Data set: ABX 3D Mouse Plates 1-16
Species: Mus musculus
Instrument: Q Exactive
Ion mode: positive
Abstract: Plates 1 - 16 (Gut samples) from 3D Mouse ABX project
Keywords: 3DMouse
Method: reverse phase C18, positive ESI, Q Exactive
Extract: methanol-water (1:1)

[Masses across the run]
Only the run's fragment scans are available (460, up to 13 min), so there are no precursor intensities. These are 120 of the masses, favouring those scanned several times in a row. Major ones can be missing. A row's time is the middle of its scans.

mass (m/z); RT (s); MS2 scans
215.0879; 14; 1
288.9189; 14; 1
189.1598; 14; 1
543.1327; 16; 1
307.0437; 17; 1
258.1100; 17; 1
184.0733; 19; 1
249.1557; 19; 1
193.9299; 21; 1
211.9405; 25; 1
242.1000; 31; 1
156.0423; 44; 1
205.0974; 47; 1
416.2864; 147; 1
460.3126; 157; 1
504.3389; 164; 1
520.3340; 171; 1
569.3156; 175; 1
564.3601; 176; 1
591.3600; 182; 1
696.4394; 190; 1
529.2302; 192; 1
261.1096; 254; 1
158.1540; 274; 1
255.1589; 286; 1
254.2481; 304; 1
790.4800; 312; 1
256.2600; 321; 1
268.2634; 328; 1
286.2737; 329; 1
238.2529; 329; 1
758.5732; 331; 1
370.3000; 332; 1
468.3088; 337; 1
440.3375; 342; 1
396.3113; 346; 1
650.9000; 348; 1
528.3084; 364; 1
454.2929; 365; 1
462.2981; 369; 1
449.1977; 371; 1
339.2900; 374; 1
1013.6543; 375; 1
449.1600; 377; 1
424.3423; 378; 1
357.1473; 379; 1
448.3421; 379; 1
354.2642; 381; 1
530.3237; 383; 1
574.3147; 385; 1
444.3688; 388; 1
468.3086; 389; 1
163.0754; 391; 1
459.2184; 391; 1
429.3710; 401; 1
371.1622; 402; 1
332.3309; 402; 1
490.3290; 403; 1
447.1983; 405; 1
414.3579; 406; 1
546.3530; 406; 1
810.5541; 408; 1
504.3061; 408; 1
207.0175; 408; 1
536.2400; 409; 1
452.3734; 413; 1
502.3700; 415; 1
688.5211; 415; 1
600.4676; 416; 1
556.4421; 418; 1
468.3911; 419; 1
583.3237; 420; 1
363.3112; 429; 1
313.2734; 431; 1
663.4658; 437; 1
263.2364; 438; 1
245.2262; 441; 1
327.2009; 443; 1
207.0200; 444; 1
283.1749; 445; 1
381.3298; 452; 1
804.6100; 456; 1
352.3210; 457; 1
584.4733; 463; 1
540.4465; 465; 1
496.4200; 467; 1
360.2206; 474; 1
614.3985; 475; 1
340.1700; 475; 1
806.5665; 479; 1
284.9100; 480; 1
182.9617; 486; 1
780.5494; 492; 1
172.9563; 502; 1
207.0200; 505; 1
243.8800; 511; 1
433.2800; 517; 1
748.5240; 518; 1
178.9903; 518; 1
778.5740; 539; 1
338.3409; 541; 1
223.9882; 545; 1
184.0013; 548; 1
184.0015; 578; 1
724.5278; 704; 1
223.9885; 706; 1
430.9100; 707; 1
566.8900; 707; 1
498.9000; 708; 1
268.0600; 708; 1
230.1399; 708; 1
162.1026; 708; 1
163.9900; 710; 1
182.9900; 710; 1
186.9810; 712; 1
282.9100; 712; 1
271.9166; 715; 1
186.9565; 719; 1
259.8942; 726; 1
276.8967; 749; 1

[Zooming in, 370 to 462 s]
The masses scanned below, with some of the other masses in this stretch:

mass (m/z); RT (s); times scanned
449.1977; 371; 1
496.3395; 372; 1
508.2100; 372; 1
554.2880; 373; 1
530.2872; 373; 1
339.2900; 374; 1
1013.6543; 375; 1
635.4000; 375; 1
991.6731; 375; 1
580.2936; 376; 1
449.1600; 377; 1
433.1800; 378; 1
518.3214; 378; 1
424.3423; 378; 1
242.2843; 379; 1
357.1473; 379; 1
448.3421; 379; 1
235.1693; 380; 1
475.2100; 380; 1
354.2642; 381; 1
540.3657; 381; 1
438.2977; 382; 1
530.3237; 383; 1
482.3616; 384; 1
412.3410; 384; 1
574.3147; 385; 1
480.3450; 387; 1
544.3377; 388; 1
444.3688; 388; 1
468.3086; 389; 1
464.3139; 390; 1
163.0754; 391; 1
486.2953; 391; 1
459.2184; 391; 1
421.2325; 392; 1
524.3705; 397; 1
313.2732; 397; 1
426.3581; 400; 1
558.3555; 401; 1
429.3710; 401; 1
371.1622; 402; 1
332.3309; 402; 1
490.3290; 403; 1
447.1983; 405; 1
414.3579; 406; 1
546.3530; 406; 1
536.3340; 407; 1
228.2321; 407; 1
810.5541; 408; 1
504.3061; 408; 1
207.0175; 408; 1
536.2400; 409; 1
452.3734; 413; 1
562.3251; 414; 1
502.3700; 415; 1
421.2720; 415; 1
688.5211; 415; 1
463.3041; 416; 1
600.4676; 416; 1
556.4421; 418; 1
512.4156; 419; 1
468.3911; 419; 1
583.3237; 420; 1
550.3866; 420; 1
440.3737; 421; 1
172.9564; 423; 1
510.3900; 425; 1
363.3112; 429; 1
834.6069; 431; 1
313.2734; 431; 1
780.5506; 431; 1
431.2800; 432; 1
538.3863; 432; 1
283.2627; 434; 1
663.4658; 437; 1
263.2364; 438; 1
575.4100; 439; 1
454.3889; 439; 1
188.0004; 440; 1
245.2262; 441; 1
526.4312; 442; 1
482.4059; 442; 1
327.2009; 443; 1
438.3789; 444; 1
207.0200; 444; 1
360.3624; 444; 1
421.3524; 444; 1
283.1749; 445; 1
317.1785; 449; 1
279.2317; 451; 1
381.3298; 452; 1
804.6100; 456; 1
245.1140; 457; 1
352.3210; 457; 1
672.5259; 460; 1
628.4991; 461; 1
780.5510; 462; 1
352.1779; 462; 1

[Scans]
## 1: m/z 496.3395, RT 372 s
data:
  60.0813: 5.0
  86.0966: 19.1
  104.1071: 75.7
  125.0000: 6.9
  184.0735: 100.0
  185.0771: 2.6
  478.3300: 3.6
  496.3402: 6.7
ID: LPC 16:0, C24H50NO7P, [M+H]+; lysophosphatidylcholine by its class-specific fragments.
Fragment ions: m/z 60.0813 C3H10N+; m/z 86.0966 C5H12N+; m/z 104.1071 C5H14NO+; m/z 125.0000 C2H6O4P+; m/z 184.0735 C5H15NO4P+; m/z 496.3402 C24H51NO7P+ precursor

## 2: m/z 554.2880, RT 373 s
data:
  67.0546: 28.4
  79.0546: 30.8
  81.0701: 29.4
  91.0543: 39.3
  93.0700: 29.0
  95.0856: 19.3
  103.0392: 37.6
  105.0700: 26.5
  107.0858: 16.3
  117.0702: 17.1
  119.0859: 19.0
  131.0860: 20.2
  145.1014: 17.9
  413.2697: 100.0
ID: Best ion formula, uncertain: C28H45NO8P+. Another ion of the same compound would help confirm this. Confidence 0.72.
Fragment ions: m/z 67.0546 C5H7+; m/z 79.0546 C6H7+; m/z 81.0701 C6H9+; m/z 91.0543 C7H7+; m/z 93.0700 C7H9+; m/z 95.0856 C7H11+; m/z 103.0392 C4H7O3+; m/z 105.0700 C8H9+; m/z 107.0858 C8H11+; m/z 117.0702 C9H9+; m/z 119.0859 C9H11+; m/z 131.0860 C10H11+; m/z 145.1014 C11H13+; m/z 413.2697 C26H37O4+

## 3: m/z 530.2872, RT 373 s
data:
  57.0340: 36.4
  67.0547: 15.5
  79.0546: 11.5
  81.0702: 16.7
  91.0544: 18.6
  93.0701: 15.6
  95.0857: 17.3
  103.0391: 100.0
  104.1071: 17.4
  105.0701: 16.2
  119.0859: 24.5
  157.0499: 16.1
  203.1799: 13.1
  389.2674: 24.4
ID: Best ion formula, uncertain: C26H45NO8P+.
Fragment ions: m/z 57.0340 C3H5O+; m/z 67.0547 C5H7+; m/z 79.0546 C6H7+; m/z 81.0702 C6H9+; m/z 91.0544 C7H7+; m/z 93.0701 C7H9+; m/z 95.0857 C7H11+; m/z 103.0391 C4H7O3+; m/z 104.1071 C5H14NO+; m/z 105.0701 C8H9+; m/z 119.0859 C9H11+; m/z 157.0499 C7H9O4+; m/z 203.1799 C15H23+; m/z 389.2674 C24H37O4+

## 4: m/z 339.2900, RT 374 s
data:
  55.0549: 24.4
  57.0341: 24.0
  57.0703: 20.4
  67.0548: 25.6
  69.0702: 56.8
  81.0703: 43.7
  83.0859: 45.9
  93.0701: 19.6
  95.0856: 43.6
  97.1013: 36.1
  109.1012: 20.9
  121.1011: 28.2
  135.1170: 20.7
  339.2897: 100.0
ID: C21H39O3+; most likely C21H40O4 as [M+H-H2O]+. No structure assigned. Confidence 0.98. Likely class: Glycerolipids.
Fragment ions: m/z 55.0549 C4H7+; m/z 57.0341 C3H5O+; m/z 57.0703 C4H9+; m/z 67.0548 C5H7+; m/z 69.0702 C5H9+; m/z 81.0703 C6H9+; m/z 83.0859 C6H11+; m/z 93.0701 C7H9+; m/z 95.0856 C7H11+; m/z 97.1013 C7H13+; m/z 109.1012 C8H13+; m/z 121.1011 C9H13+; m/z 135.1170 C10H15+; m/z 339.2897 C21H39O3+ precursor

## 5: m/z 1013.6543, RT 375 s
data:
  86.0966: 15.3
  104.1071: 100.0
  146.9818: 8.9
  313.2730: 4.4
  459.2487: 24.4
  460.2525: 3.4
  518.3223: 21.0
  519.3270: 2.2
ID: Elutes with scan 1, and the two masses fit one molecule, C24H50NO7P, as [M+H]+ there and [2M+Na]+ here. So this ion is probably C48H100N2NaO14P2+.
Fragment ions: m/z 86.0966 C5H12N+; m/z 104.1071 C5H14NO+; m/z 146.9818 C2H5NaO4P+

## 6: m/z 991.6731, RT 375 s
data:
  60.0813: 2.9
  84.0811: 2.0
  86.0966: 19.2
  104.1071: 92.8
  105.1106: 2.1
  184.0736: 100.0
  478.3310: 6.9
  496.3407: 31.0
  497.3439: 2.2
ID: Elutes with scan 1, and the two masses fit one molecule, C24H50NO7P, as [M+H]+ there and [2M+H]+ here. So this ion is probably C48H101N2O14P2+.
Fragment ions: m/z 86.0966 C5H12N+; m/z 104.1071 C5H14NO+; m/z 184.0736 C5H15NO4P+

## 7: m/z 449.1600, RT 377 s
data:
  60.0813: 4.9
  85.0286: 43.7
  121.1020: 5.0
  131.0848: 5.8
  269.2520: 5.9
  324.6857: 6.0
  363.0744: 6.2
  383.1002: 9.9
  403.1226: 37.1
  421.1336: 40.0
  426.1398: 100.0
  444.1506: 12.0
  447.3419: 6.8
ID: Low-mass fragments fit 131.0848 C10H11+, 85.0286 C4H5O2+. Possible markers: 85.0286 (the acylcarnitine marker).

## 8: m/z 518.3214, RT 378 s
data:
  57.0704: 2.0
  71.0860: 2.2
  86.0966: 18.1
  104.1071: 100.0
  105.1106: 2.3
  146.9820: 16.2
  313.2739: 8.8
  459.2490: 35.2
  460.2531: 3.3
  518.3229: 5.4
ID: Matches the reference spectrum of LPC 16:0: C24H50NO7P, ion [M+Na]+. (lysophosphatidylcholine).
Fragment ions: m/z 57.0704 C4H9+; m/z 71.0860 C5H11+; m/z 86.0966 C5H12N+; m/z 104.1071 C5H14NO+; m/z 146.9820 C2H5NaO4P+; m/z 313.2739 C19H37O3+; m/z 459.2490 C21H41NaO7P+; m/z 518.3229 C24H50NNaO7P+ precursor

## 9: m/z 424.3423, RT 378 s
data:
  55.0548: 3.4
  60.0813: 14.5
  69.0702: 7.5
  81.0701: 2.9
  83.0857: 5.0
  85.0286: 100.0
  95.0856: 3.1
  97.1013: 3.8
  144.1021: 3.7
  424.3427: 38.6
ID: Ion formula C25H46NO4+; adduct and structure open. Confidence 1.00. Likely class: Fatty Acyls.
Fragment ions: m/z 60.0813 C3H10N+; m/z 69.0702 C5H9+; m/z 83.0857 C6H11+; m/z 85.0286 C4H5O2+; m/z 424.3427 C25H46NO4+ precursor

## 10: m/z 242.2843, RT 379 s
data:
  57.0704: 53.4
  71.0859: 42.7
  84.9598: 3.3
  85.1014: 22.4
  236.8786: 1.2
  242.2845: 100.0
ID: Ion formula C16H36N+; adduct and structure open. Confidence 1.00. Likely class: Organonitrogen compounds.
Fragment ions: m/z 57.0704 C4H9+; m/z 71.0859 C5H11+; m/z 85.1014 C6H13+; m/z 242.2845 C16H36N+ precursor

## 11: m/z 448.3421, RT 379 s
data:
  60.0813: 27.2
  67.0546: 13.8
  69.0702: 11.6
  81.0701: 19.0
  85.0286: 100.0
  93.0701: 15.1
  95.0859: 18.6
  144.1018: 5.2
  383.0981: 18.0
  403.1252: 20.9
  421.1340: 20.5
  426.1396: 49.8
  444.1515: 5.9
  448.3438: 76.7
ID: Ion formula C27H46NO4+; adduct and structure open. Confidence 1.00.
Fragment ions: m/z 60.0813 C3H10N+; m/z 67.0546 C5H7+; m/z 69.0702 C5H9+; m/z 81.0701 C6H9+; m/z 85.0286 C4H5O2+; m/z 93.0701 C7H9+; m/z 95.0859 C7H11+; m/z 144.1018 C7H14NO2+; m/z 448.3438 C27H46NO4+ precursor

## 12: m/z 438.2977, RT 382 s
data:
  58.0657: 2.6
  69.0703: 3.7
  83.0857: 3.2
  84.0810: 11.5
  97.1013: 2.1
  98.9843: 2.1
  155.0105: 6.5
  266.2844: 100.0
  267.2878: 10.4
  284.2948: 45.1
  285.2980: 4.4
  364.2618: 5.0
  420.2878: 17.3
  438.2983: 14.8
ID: LPE O-16:1, C21H44NO6P, [M+H]+ (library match).
Fragment ions: m/z 83.0857 C6H11+; m/z 84.0810 C5H10N+; m/z 97.1013 C7H13+; m/z 98.9843 H4O4P+; m/z 155.0105 C3H8O5P+; m/z 266.2844 C18H36N+; m/z 284.2948 C18H38NO+; m/z 364.2618 C18H39NO4P+; m/z 420.2878 C21H43NO5P+; m/z 438.2983 C21H45NO6P+ precursor

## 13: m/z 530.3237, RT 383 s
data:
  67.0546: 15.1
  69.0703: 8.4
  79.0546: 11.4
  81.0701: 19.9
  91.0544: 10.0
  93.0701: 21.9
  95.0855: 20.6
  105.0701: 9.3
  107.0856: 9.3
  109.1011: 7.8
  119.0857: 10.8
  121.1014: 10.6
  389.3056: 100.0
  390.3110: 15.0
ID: LPE 22:4, C27H48NO7P, [M+H]+; lysophosphatidylethanolamine by its class-specific fragments. Double-bond position and branching are not determined.
Fragment ions: m/z 67.0546 C5H7+; m/z 69.0703 C5H9+; m/z 79.0546 C6H7+; m/z 81.0701 C6H9+; m/z 91.0544 C7H7+; m/z 93.0701 C7H9+; m/z 95.0855 C7H11+; m/z 105.0701 C8H9+; m/z 107.0856 C8H11+; m/z 109.1011 C8H13+; m/z 119.0857 C9H11+; m/z 121.1014 C9H13+; m/z 389.3056 C25H41O3+

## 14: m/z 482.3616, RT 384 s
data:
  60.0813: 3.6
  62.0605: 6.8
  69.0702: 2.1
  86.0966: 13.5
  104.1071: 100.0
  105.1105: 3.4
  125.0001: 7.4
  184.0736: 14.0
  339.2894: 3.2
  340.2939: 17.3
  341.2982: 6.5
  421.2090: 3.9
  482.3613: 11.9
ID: Lipid LPC O-16:0 (C24H52NO6P, [M+H]+), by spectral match.
Fragment ions: m/z 60.0813 C3H10N+; m/z 86.0966 C5H12N+; m/z 104.1071 C5H14NO+; m/z 125.0001 C2H6O4P+; m/z 184.0736 C5H15NO4P+; m/z 482.3613 C24H53NO6P+ precursor

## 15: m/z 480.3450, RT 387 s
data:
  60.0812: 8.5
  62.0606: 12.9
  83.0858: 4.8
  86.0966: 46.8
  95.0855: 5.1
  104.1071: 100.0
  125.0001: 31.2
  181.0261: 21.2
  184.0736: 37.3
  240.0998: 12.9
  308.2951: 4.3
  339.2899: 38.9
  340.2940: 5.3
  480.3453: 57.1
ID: C24H51NO6P+; most likely C24H50NO6P as [M+H]+. No structure assigned. Confidence 0.93. Likely class: Glycerophospholipids.
Fragment ions: m/z 60.0812 C3H10N+; m/z 62.0606 C2H8NO+; m/z 83.0858 C6H11+; m/z 86.0966 C5H12N+; m/z 95.0855 C7H11+; m/z 104.1071 C5H14NO+; m/z 125.0001 C2H6O4P+; m/z 181.0261 C5H10O5P+; m/z 184.0736 C5H15NO4P+; m/z 240.0998 C8H19NO5P+; m/z 308.2951 C20H38NO+; m/z 339.2899 C21H39O3+; m/z 480.3453 C24H51NO6P+ precursor

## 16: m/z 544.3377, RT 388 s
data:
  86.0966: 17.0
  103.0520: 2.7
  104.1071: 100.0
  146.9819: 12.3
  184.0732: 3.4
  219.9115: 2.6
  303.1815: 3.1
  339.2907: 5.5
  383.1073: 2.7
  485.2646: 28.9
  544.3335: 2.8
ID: Lipid LPC 18:1 (C26H52NO7P, [M+Na]+), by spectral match. The chain is known only by its carbons and double bonds.
Fragment ions: m/z 86.0966 C5H12N+; m/z 104.1071 C5H14NO+; m/z 146.9819 C2H5NaO4P+; m/z 339.2907 C21H39O3+; m/z 485.2646 C23H43NaO7P+; m/z 544.3335 C26H52NNaO7P+ precursor

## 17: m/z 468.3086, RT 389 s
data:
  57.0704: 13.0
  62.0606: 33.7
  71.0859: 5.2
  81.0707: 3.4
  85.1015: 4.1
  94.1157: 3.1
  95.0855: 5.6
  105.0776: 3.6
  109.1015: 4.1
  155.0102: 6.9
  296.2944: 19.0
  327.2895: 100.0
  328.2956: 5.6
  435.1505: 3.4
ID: Lipid: LPE 17:0 (C22H46NO7P, [M+H]+).
Fragment ions: m/z 57.0704 C4H9+; m/z 62.0606 C2H8NO+; m/z 71.0859 C5H11+; m/z 85.1015 C6H13+; m/z 95.0855 C7H11+; m/z 109.1015 C8H13+; m/z 155.0102 C3H8O5P+; m/z 296.2944 C19H38NO+; m/z 327.2895 C20H39O3+

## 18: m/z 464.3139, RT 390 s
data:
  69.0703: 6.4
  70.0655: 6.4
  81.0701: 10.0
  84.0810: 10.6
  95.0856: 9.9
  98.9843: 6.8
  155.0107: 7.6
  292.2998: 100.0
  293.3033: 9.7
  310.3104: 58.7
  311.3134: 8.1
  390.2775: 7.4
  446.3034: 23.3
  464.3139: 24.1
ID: C23H47NO6P+; most likely C23H46NO6P as [M+H]+. No structure assigned. Confidence 0.98. Likely class: Glycerophospholipids.
Ranked candidates for C23H46NO6P [M+H]+: CCCCCC=CCC=CCCCCCCCCNCCOP(=O)(O)OCC(O)CO (in silico) (13%); something else (87%)
Fragment ions: m/z 69.0703 C5H9+; m/z 70.0655 C4H8N+; m/z 81.0701 C6H9+; m/z 84.0810 C5H10N+; m/z 95.0856 C7H11+; m/z 98.9843 H4O4P+; m/z 155.0107 C3H8O5P+; m/z 292.2998 C20H38N+; m/z 310.3104 C20H40NO+; m/z 390.2775 C20H41NO4P+; m/z 446.3034 C23H45NO5P+; m/z 464.3139 C23H47NO6P+ precursor

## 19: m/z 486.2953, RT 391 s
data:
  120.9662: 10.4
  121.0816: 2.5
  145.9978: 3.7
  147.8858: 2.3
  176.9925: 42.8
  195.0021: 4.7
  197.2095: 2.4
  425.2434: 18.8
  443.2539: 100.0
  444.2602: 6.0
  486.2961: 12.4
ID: Appears at about the same time as scan 18, and together they fit one molecule, C23H46NO6P, as [M+H]+ there and [M+Na]+ here. [M+Na]+ of LPE O-18:2, C23H46NO6P. Confidence 0.90.
Fragment ions: m/z 176.9925 C3H7NaO5P+; m/z 195.0021 C3H9NaO6P+; m/z 425.2434 C21H39NaO5P+; m/z 443.2539 C21H41NaO6P+; m/z 486.2961 C23H46NNaO6P+ precursor

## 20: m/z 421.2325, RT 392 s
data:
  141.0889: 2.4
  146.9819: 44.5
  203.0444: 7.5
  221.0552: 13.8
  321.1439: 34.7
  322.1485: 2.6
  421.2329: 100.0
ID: C18H39NaO7P+; most likely C18H39O7P as [M+Na]+. No structure assigned. Confidence 1.00. Likely class: Organic phosphoric acids and derivatives.
Ranked candidates for C18H39O7P [M+Na]+: Tri(butoxyethyl)phosphate, CCCCOCCOP(=O)(OCCOCCCC)OCCOCCCC (17%); something else (83%)
Fragment ions: m/z 141.0889 C6H14NaO2+; m/z 146.9819 C2H5NaO4P+; m/z 203.0444 C6H13NaO4P+; m/z 221.0552 C6H15NaO5P+; m/z 321.1439 C12H27NaO6P+; m/z 421.2329 C18H39NaO7P+ precursor

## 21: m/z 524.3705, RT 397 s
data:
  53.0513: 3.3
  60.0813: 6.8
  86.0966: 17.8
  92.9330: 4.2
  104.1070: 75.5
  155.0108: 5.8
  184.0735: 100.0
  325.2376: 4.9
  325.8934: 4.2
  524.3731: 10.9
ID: Lipid: LPC 18:0 (C26H54NO7P, [M+H]+). Branching and the place of the chain on the backbone are not determined.
Fragment ions: m/z 60.0813 C3H10N+; m/z 86.0966 C5H12N+; m/z 104.1070 C5H14NO+; m/z 155.0108 C3H8O5P+; m/z 184.0735 C5H15NO4P+; m/z 524.3731 C26H55NO7P+ precursor

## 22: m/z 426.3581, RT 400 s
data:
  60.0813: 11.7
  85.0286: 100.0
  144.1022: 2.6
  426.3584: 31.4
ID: Ion formula C25H48NO4+; adduct and structure open. Confidence 1.00. Likely class: Fatty Acyls.
Fragment ions: m/z 60.0813 C3H10N+; m/z 85.0286 C4H5O2+; m/z 426.3584 C25H48NO4+ precursor

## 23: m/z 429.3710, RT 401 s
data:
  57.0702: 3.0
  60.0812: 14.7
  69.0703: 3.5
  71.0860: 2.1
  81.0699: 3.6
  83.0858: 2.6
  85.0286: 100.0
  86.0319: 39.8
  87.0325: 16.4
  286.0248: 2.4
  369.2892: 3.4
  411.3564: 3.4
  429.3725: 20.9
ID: C29H49O2+; most likely C29H48O2 as [M+H]+. No structure assigned. This scan alone may not settle the call. Confidence 0.74.
Ranked candidates for C29H48O2 [M+H]+: CCC(CCC(C)C1CCC2C3C(=O)C=C4CC(O)CCC4(C)C3CCC12C)C(C)C (33%); Stigmastane-3,6-dione, CCC(CCC(C)C1CCC2C3CC(=O)C4CC(=O)CCC4(C)C3CCC12C)C(C)C (6%); CCC(CCC(C)C1CCC2C3C(C=O)=C4CC(O)CCC4(C)C3CCC12C)C(C)C (3%); something else (58%)
Fragment ions: m/z 85.0286 C4H5O2+; m/z 429.3725 C29H49O2+ precursor

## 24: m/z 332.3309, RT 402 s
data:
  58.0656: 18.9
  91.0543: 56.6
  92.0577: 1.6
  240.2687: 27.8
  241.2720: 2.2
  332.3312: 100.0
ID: Benzyl-dimethyl-tetradecylammonium, CCCCCCCCCCCCCC[N+](C)(C)Cc1ccccc1 or a close isomer (C23H42N, [M]+). Confidence 0.97. Likely class: Benzene and substituted derivatives.
Fragment ions: m/z 58.0656 C3H8N+; m/z 91.0543 C7H7+; m/z 240.2687 C16H34N+; m/z 332.3312 C23H42N+ precursor

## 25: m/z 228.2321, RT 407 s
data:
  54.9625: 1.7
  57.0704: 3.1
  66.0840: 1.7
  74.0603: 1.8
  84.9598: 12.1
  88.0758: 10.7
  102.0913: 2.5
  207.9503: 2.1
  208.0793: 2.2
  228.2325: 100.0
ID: Ion formula C14H30NO+; adduct and structure open.

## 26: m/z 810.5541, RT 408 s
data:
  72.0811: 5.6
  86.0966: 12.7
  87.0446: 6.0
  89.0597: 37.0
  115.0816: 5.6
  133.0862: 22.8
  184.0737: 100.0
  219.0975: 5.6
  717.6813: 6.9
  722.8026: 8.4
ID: Low-mass fragments fit 133.0862 C6H13O3+, 89.0597 C4H9O2+, 87.0446 C4H7O2+, 86.0966 C5H12N+, 72.0811 C4H10N+. Possible markers: 133.0862 (polyethylene glycol unit), 89.0597 (polyethylene glycol unit).

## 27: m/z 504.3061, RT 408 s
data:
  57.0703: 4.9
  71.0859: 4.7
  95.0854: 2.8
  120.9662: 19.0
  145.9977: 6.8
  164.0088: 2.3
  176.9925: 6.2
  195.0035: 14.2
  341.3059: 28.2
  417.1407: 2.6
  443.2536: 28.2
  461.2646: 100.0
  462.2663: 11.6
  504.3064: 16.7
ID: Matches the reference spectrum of LPE 18:0: C23H48NO7P, ion [M+Na]+. The spectrum gives chain length, not branching or attachment site. Compound class: lysophosphatidylethanolamine.
Fragment ions: m/z 145.9977 C2H6NNaO3P+; m/z 164.0088 C2H8NNaO4P+; m/z 176.9925 C3H7NaO5P+; m/z 195.0035 C3H9NaO6P+; m/z 341.3059 C21H41O3+; m/z 443.2536 C21H41NaO6P+; m/z 461.2646 C21H43NaO7P+; m/z 504.3064 C23H48NNaO7P+ precursor

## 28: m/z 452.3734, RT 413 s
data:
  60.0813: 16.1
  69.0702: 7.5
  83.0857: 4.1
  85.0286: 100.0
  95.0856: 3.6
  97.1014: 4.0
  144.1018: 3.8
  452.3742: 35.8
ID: Ion formula C27H50NO4+; adduct and structure open. Confidence 1.00. Likely class: Fatty Acyls.
Fragment ions: m/z 60.0813 C3H10N+; m/z 69.0702 C5H9+; m/z 83.0857 C6H11+; m/z 85.0286 C4H5O2+; m/z 97.1014 C7H13+; m/z 452.3742 C27H50NO4+ precursor

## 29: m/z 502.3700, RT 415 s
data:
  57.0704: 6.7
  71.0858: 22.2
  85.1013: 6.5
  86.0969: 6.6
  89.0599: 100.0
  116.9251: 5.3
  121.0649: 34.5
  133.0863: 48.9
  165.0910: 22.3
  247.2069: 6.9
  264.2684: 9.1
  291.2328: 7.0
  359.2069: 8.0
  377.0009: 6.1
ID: Tentatively CCCCCCCCCc1ccc(OCCOCCOCCOCCOCCOCCO)cc1 or a related isomer (C27H48O7, [M+NH4]+). Confidence 0.52. Likely class: Phenol ethers.
Ranked candidates for C27H48O7 [M+NH4]+: CCCCCCCCCc1ccc(OCCOCCOCCOCCOCCOCCO)cc1 (41%); CCCCCCC(C)(C)c1ccc(OCCOCCOCCOCCOCCOCCO)cc1 (15%); CCCCCCCCCc1ccccc1OCCOCCOCCOCCOCCOCCO (5%); something else (39%)
Fragment ions: m/z 57.0704 C4H9+; m/z 71.0858 C5H11+; m/z 85.1013 C6H13+; m/z 121.0649 C8H9O+; m/z 165.0910 C10H13O2+; m/z 247.2069 C17H27O+; m/z 264.2684 C18H34N+; m/z 359.2069 C18H31O7+

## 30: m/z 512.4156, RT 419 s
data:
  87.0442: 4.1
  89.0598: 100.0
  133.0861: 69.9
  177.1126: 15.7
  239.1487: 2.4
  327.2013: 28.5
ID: C26H58NO8+; most likely C26H54O8 as [M+NH4]+. No structure assigned. Confidence 0.96. Likely class: Organooxygen compounds.
Fragment ions: m/z 87.0442 C4H7O2+; m/z 89.0598 C4H9O2+; m/z 133.0861 C6H13O3+; m/z 177.1126 C8H17O4+; m/z 327.2013 C14H31O8+

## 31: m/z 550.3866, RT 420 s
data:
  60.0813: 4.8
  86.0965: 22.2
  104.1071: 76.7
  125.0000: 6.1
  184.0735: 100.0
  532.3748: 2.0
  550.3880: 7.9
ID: [M+H]+ of LPC 20:1, C28H56NO7P (rule-based lipid annotation).
Fragment ions: m/z 60.0813 C3H10N+; m/z 86.0965 C5H12N+; m/z 104.1071 C5H14NO+; m/z 125.0000 C2H6O4P+; m/z 184.0735 C5H15NO4P+; m/z 550.3880 C28H57NO7P+ precursor

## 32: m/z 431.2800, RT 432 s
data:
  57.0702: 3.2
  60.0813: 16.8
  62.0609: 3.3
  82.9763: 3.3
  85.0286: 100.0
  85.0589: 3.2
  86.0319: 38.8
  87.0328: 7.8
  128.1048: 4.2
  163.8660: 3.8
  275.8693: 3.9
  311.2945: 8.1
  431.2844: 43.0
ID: Low-mass fragments fit 85.0286 C4H5O2+, 60.0813 C3H10N+. Possible markers: 85.0286 (the acylcarnitine marker).

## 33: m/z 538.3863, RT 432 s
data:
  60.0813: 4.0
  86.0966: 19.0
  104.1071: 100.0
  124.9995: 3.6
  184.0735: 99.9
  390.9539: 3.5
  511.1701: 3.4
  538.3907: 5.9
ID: Fragments are those of a lysophosphatidylcholine. Mass fits LPC 19:0, C27H56NO7P, as [M+H]+.
Fragment ions: m/z 60.0813 C3H10N+; m/z 86.0966 C5H12N+; m/z 104.1071 C5H14NO+; m/z 184.0735 C5H15NO4P+; m/z 538.3907 C27H57NO7P+ precursor

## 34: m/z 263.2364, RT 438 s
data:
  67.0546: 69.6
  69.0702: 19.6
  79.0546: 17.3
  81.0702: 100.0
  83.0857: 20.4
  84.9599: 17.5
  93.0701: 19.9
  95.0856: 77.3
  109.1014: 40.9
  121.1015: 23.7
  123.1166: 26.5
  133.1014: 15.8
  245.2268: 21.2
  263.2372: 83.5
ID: Ion formula C18H31O+; adduct and structure open. Confidence 1.00. Likely class: Fatty Acyls. Possibly formed in the source.
Fragment ions: m/z 67.0546 C5H7+; m/z 69.0702 C5H9+; m/z 79.0546 C6H7+; m/z 81.0702 C6H9+; m/z 83.0857 C6H11+; m/z 93.0701 C7H9+; m/z 95.0856 C7H11+; m/z 109.1014 C8H13+; m/z 121.1015 C9H13+; m/z 123.1166 C9H15+; m/z 133.1014 C10H13+; m/z 245.2268 C18H29+; m/z 263.2372 C18H31O+ precursor

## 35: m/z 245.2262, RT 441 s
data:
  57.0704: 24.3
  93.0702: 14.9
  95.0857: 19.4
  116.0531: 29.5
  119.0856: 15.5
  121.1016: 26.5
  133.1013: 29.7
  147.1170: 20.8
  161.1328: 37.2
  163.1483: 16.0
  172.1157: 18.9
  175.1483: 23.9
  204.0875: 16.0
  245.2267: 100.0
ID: Ion formula C18H29+; adduct and structure open. Possibly formed in the source. Confidence 1.00.
Fragment ions: m/z 57.0704 C4H9+; m/z 93.0702 C7H9+; m/z 95.0857 C7H11+; m/z 119.0856 C9H11+; m/z 121.1016 C9H13+; m/z 133.1013 C10H13+; m/z 147.1170 C11H15+; m/z 161.1328 C12H17+; m/z 163.1483 C12H19+; m/z 175.1483 C13H19+; m/z 245.2267 C18H29+ precursor

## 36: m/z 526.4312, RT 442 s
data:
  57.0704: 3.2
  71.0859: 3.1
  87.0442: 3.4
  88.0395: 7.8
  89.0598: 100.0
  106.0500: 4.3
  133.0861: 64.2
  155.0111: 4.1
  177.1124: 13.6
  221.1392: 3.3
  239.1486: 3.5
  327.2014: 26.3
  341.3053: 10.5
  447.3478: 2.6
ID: C27H60NO8+; most likely C27H56O8 as [M+NH4]+. No structure assigned. Confidence 0.97. Likely class: Organooxygen compounds.
Ranked candidates for C27H56O8 [M+NH4]+: CCCCCCCCCCCCCOCCOCCOCCOCCOCCOCCOCCO (19%); CCCCCCCCCCCC(C)OCCOCCOCCOCCOCCOCCOCCO (in silico) (10%); something else (71%)
Fragment ions: m/z 327.2014 C14H31O8+

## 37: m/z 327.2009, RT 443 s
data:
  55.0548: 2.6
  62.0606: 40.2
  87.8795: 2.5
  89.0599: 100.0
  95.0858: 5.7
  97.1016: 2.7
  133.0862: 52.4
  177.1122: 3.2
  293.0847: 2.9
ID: [M+H]+ of C14H30O8: heptaethylene glycol, OCCOCCOCCOCCOCCOCCOCCO. Confidence 0.98.
Ranked candidates for C14H30O8 [M+H]+: heptaethylene glycol, OCCOCCOCCOCCOCCOCCOCCO (98%); something else (2%)
Fragment ions: m/z 89.0599 C4H9O2+ (*CCOCCO); m/z 95.0858 C7H11+; m/z 133.0862 C6H13O3+ (*CCOCCOCCO)

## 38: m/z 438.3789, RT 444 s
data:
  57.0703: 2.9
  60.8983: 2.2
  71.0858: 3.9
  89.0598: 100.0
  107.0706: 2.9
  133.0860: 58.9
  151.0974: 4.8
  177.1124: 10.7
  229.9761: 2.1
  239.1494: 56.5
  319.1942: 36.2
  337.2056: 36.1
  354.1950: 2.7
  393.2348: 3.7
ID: C23H52NO6+; most likely C23H48O6 as [M+NH4]+. No structure assigned. Confidence 0.97.
Ranked candidates for C23H48O6 [M+NH4]+: 2-[2-[2-[2-(2-tridecoxyethoxy)ethoxy]ethoxy]ethoxy]ethanol, CCCCCCCCCCCCCOCCOCCOCCOCCOCCO (14%); CCCCCCCCCCCC(C)OCCOCCOCCOCCOCCO (in silico) (9%); CCCCCCCC(CCCCC)OCCOCCOCCOCCOCCO (3%); something else (74%)
Fragment ions: m/z 151.0974 C6H15O4+; m/z 239.1494 C10H23O6+

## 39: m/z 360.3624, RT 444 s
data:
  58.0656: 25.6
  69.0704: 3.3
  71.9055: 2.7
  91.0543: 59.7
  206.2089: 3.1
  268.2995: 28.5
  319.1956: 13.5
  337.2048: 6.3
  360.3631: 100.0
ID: Tentatively Cetalkonium, CCCCCCCCCCCCCCCC[N+](C)(C)Cc1ccccc1 or a related isomer (C25H46N, [M]+). Confidence 0.63. Likely class: Benzene and substituted derivatives.
Fragment ions: m/z 58.0656 C3H8N+; m/z 69.0704 C5H9+; m/z 91.0543 C7H7+; m/z 268.2995 C18H38N+; m/z 360.3631 C25H46N+ precursor

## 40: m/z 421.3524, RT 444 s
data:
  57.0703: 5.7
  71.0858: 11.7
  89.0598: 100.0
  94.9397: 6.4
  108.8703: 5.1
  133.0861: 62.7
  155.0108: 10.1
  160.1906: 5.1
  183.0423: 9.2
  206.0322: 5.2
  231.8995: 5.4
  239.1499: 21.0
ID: Elutes with scan 38, and the two masses fit one molecule, C23H48O6, as [M+NH4]+ there and [M+H]+ here. So this ion is probably C23H49O6+.
Ranked candidates for C23H48O6 [M+H]+: 2-[2-[2-[2-(2-tridecoxyethoxy)ethoxy]ethoxy]ethoxy]ethanol, CCCCCCCCCCCCCOCCOCCOCCOCCOCCO (12%); CCCCCCCCCCCC(C)OCCOCCOCCOCCOCCO (in silico) (3%); something else (85%)
Fragment ions: m/z 57.0703 C4H9+; m/z 71.0858 C5H11+; m/z 239.1499 C10H23O6+

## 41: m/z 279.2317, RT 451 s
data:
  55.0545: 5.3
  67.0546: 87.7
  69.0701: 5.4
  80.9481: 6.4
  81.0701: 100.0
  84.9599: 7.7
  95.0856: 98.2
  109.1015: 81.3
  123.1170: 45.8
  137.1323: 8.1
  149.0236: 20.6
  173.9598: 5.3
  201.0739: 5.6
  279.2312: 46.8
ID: Ion formula C18H31O2+; adduct and structure open. Confidence 1.00. Likely class: Fatty Acyls.
Fragment ions: m/z 55.0545 C4H7+; m/z 67.0546 C5H7+; m/z 69.0701 C5H9+; m/z 81.0701 C6H9+; m/z 95.0856 C7H11+; m/z 109.1015 C8H13+; m/z 123.1170 C9H15+; m/z 137.1323 C10H17+; m/z 279.2312 C18H31O2+ precursor

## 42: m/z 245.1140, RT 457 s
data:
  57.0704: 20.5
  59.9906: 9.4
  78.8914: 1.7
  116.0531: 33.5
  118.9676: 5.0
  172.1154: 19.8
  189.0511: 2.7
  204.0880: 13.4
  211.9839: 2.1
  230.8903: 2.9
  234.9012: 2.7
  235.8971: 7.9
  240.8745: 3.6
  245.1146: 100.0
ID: Best ion formula, uncertain: C11H21N2S2+. Confidence 0.84.
Fragment ions: m/z 57.0704 C4H9+; m/z 59.9906 CH2NS+; m/z 116.0531 C5H10NS+; m/z 172.1154 C9H18NS+; m/z 189.0511 C7H13N2S2+; m/z 204.0880 C9H18NS2+; m/z 245.1146 C11H21N2S2+ precursor

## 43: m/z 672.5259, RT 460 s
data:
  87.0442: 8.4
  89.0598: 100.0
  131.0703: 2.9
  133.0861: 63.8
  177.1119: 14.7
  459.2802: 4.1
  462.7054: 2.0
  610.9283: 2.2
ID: C34H74NO11+; most likely C34H70O11 as [M+NH4]+. No structure assigned. Confidence 0.92. Likely class: Organooxygen compounds.
Ranked candidates for C34H70O11 [M+NH4]+: CCCCCCCCCCCCCCOCCOCCOCCOCCOCCOCCOCCOCCOCCOCCO (28%); CCCCCCCCCCCCC(C)OCCOCCOCCOCCOCCOCCOCCOCCOCCOCCO (in silico) (5%); something else (67%)
Fragment ions: m/z 87.0442 C4H7O2+; m/z 89.0598 C4H9O2+; m/z 133.0861 C6H13O3+; m/z 177.1119 C8H17O4+; m/z 459.2802 C20H43O11+

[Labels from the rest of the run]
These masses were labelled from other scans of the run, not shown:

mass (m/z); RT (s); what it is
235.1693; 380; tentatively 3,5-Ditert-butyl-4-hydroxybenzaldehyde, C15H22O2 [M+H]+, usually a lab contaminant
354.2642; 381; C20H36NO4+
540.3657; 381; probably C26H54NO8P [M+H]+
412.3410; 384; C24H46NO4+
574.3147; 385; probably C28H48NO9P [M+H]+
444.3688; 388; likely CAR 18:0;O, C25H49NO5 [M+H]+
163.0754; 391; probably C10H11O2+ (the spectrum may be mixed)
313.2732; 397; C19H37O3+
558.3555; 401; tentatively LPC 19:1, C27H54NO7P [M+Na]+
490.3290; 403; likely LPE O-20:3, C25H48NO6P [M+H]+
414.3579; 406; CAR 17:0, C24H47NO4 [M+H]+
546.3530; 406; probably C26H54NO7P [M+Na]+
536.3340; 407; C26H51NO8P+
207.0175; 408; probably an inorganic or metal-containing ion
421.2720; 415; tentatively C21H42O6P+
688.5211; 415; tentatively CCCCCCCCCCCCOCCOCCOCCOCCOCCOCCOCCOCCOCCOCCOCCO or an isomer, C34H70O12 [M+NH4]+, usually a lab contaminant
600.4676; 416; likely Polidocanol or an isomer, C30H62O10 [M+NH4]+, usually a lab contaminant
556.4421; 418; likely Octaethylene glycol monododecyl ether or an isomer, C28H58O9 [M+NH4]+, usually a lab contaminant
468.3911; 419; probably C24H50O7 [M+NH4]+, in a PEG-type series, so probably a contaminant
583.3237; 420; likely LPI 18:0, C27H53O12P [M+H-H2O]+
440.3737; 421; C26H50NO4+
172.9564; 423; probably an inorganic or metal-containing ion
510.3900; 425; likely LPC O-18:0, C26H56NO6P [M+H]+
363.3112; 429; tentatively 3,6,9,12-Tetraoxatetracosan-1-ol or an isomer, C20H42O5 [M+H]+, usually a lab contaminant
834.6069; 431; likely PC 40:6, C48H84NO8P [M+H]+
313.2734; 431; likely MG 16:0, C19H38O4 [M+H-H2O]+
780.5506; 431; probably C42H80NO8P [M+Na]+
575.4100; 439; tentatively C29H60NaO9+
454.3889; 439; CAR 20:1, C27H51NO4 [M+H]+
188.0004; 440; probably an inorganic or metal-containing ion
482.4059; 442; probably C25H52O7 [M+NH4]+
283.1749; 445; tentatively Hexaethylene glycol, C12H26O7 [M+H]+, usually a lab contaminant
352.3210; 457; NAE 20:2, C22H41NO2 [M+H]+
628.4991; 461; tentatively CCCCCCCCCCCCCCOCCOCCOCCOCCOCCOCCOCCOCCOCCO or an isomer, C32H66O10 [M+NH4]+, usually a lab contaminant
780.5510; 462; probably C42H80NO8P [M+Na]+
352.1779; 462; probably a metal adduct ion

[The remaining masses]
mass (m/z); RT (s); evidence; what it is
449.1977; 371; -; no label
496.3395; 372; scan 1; LPC 16:0, C24H50NO7P [M+H]+
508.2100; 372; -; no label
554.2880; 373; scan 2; tentatively C28H45NO8P+
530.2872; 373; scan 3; tentatively C26H45NO8P+
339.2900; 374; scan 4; probably C21H40O4 [M+H-H2O]+
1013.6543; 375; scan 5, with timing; probably [2M+Na]+ of the molecule that gives 496.3395 (LPC 16:0)
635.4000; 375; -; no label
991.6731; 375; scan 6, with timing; probably [2M+H]+ of the molecule that gives 496.3395 (LPC 16:0)
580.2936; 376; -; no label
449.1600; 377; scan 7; no label
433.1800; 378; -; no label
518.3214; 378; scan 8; putatively LPC 16:0, C24H50NO7P [M+Na]+
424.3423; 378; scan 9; C25H46NO4+
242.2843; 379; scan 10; C16H36N+
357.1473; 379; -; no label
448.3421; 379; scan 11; C27H46NO4+
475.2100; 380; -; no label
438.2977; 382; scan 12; putatively LPE O-16:1, C21H44NO6P [M+H]+
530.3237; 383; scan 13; LPE 22:4, C27H48NO7P [M+H]+
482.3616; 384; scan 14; putatively LPC O-16:0, C24H52NO6P [M+H]+
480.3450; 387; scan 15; probably C24H50NO6P [M+H]+
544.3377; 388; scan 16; putatively LPC 18:1, C26H52NO7P [M+Na]+
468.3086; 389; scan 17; LPE 17:0, C22H46NO7P [M+H]+
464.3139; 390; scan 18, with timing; probably [M+H]+ of the molecule that gives 486.2953 (LPE O-18:2)
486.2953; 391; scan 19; LPE O-18:2, C23H46NO6P [M+Na]+
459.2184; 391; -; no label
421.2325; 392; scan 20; probably C18H39O7P [M+Na]+
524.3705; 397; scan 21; LPC 18:0, C26H54NO7P [M+H]+
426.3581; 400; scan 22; C25H48NO4+
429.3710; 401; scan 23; probably C29H48O2 [M+H]+
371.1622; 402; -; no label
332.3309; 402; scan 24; Benzyl-dimethyl-tetradecylammonium or an isomer, C23H42N [M]+, usually a lab contaminant
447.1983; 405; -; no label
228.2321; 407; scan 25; probably C14H30NO+
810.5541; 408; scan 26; no label
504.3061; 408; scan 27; putatively LPE 18:0, C23H48NO7P [M+Na]+
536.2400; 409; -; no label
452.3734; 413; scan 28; C27H50NO4+
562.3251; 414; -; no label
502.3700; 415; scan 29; tentatively CCCCCCCCCc1ccc(OCCOCCOCCOCCOCCOCCO)cc1 or an isomer, C27H48O7 [M+NH4]+, usually a lab contaminant
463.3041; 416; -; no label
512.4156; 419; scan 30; probably C26H54O8 [M+NH4]+, in a PEG-type series, so probably a contaminant
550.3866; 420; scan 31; LPC 20:1, C28H56NO7P [M+H]+
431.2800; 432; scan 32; no label
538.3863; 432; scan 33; LPC 19:0, C27H56NO7P [M+H]+
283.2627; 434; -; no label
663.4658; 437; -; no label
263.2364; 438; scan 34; C18H31O+
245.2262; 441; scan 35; C18H29+
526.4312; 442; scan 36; probably C27H56O8 [M+NH4]+
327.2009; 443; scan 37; heptaethylene glycol, C14H30O8 [M+H]+, usually a lab contaminant
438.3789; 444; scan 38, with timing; probably [M+NH4]+ of the molecule that gives 421.3524 (C23H48O6)
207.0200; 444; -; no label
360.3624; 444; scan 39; tentatively Cetalkonium or an isomer, C25H46N [M]+, usually a lab contaminant
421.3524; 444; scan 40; probably C23H48O6 [M+H]+
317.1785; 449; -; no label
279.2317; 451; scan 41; C18H31O2+
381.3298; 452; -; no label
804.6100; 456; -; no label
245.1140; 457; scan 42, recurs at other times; tentatively C11H21N2S2+ (perhaps background, or a peak's tail)
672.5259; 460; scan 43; probably C34H70O11 [M+NH4]+, in a PEG-type series, so probably a contaminant

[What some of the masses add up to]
- At 372 s, 3 masses probably come from one molecule, LPC 16:0 (C24H50NO7P): 496.3395 [M+H]+, 991.6731 [2M+H]+ and 1013.6543 [2M+Na]+.
- At 391 s, 2 masses probably come from one molecule, LPE O-18:2 (C23H46NO6P): 486.2953 [M+Na]+ and 464.3139 [M+H]+.
- At 444 s, 2 masses probably come from one molecule, C23H48O6: 421.3524 [M+H]+ and 438.3789 [M+NH4]+.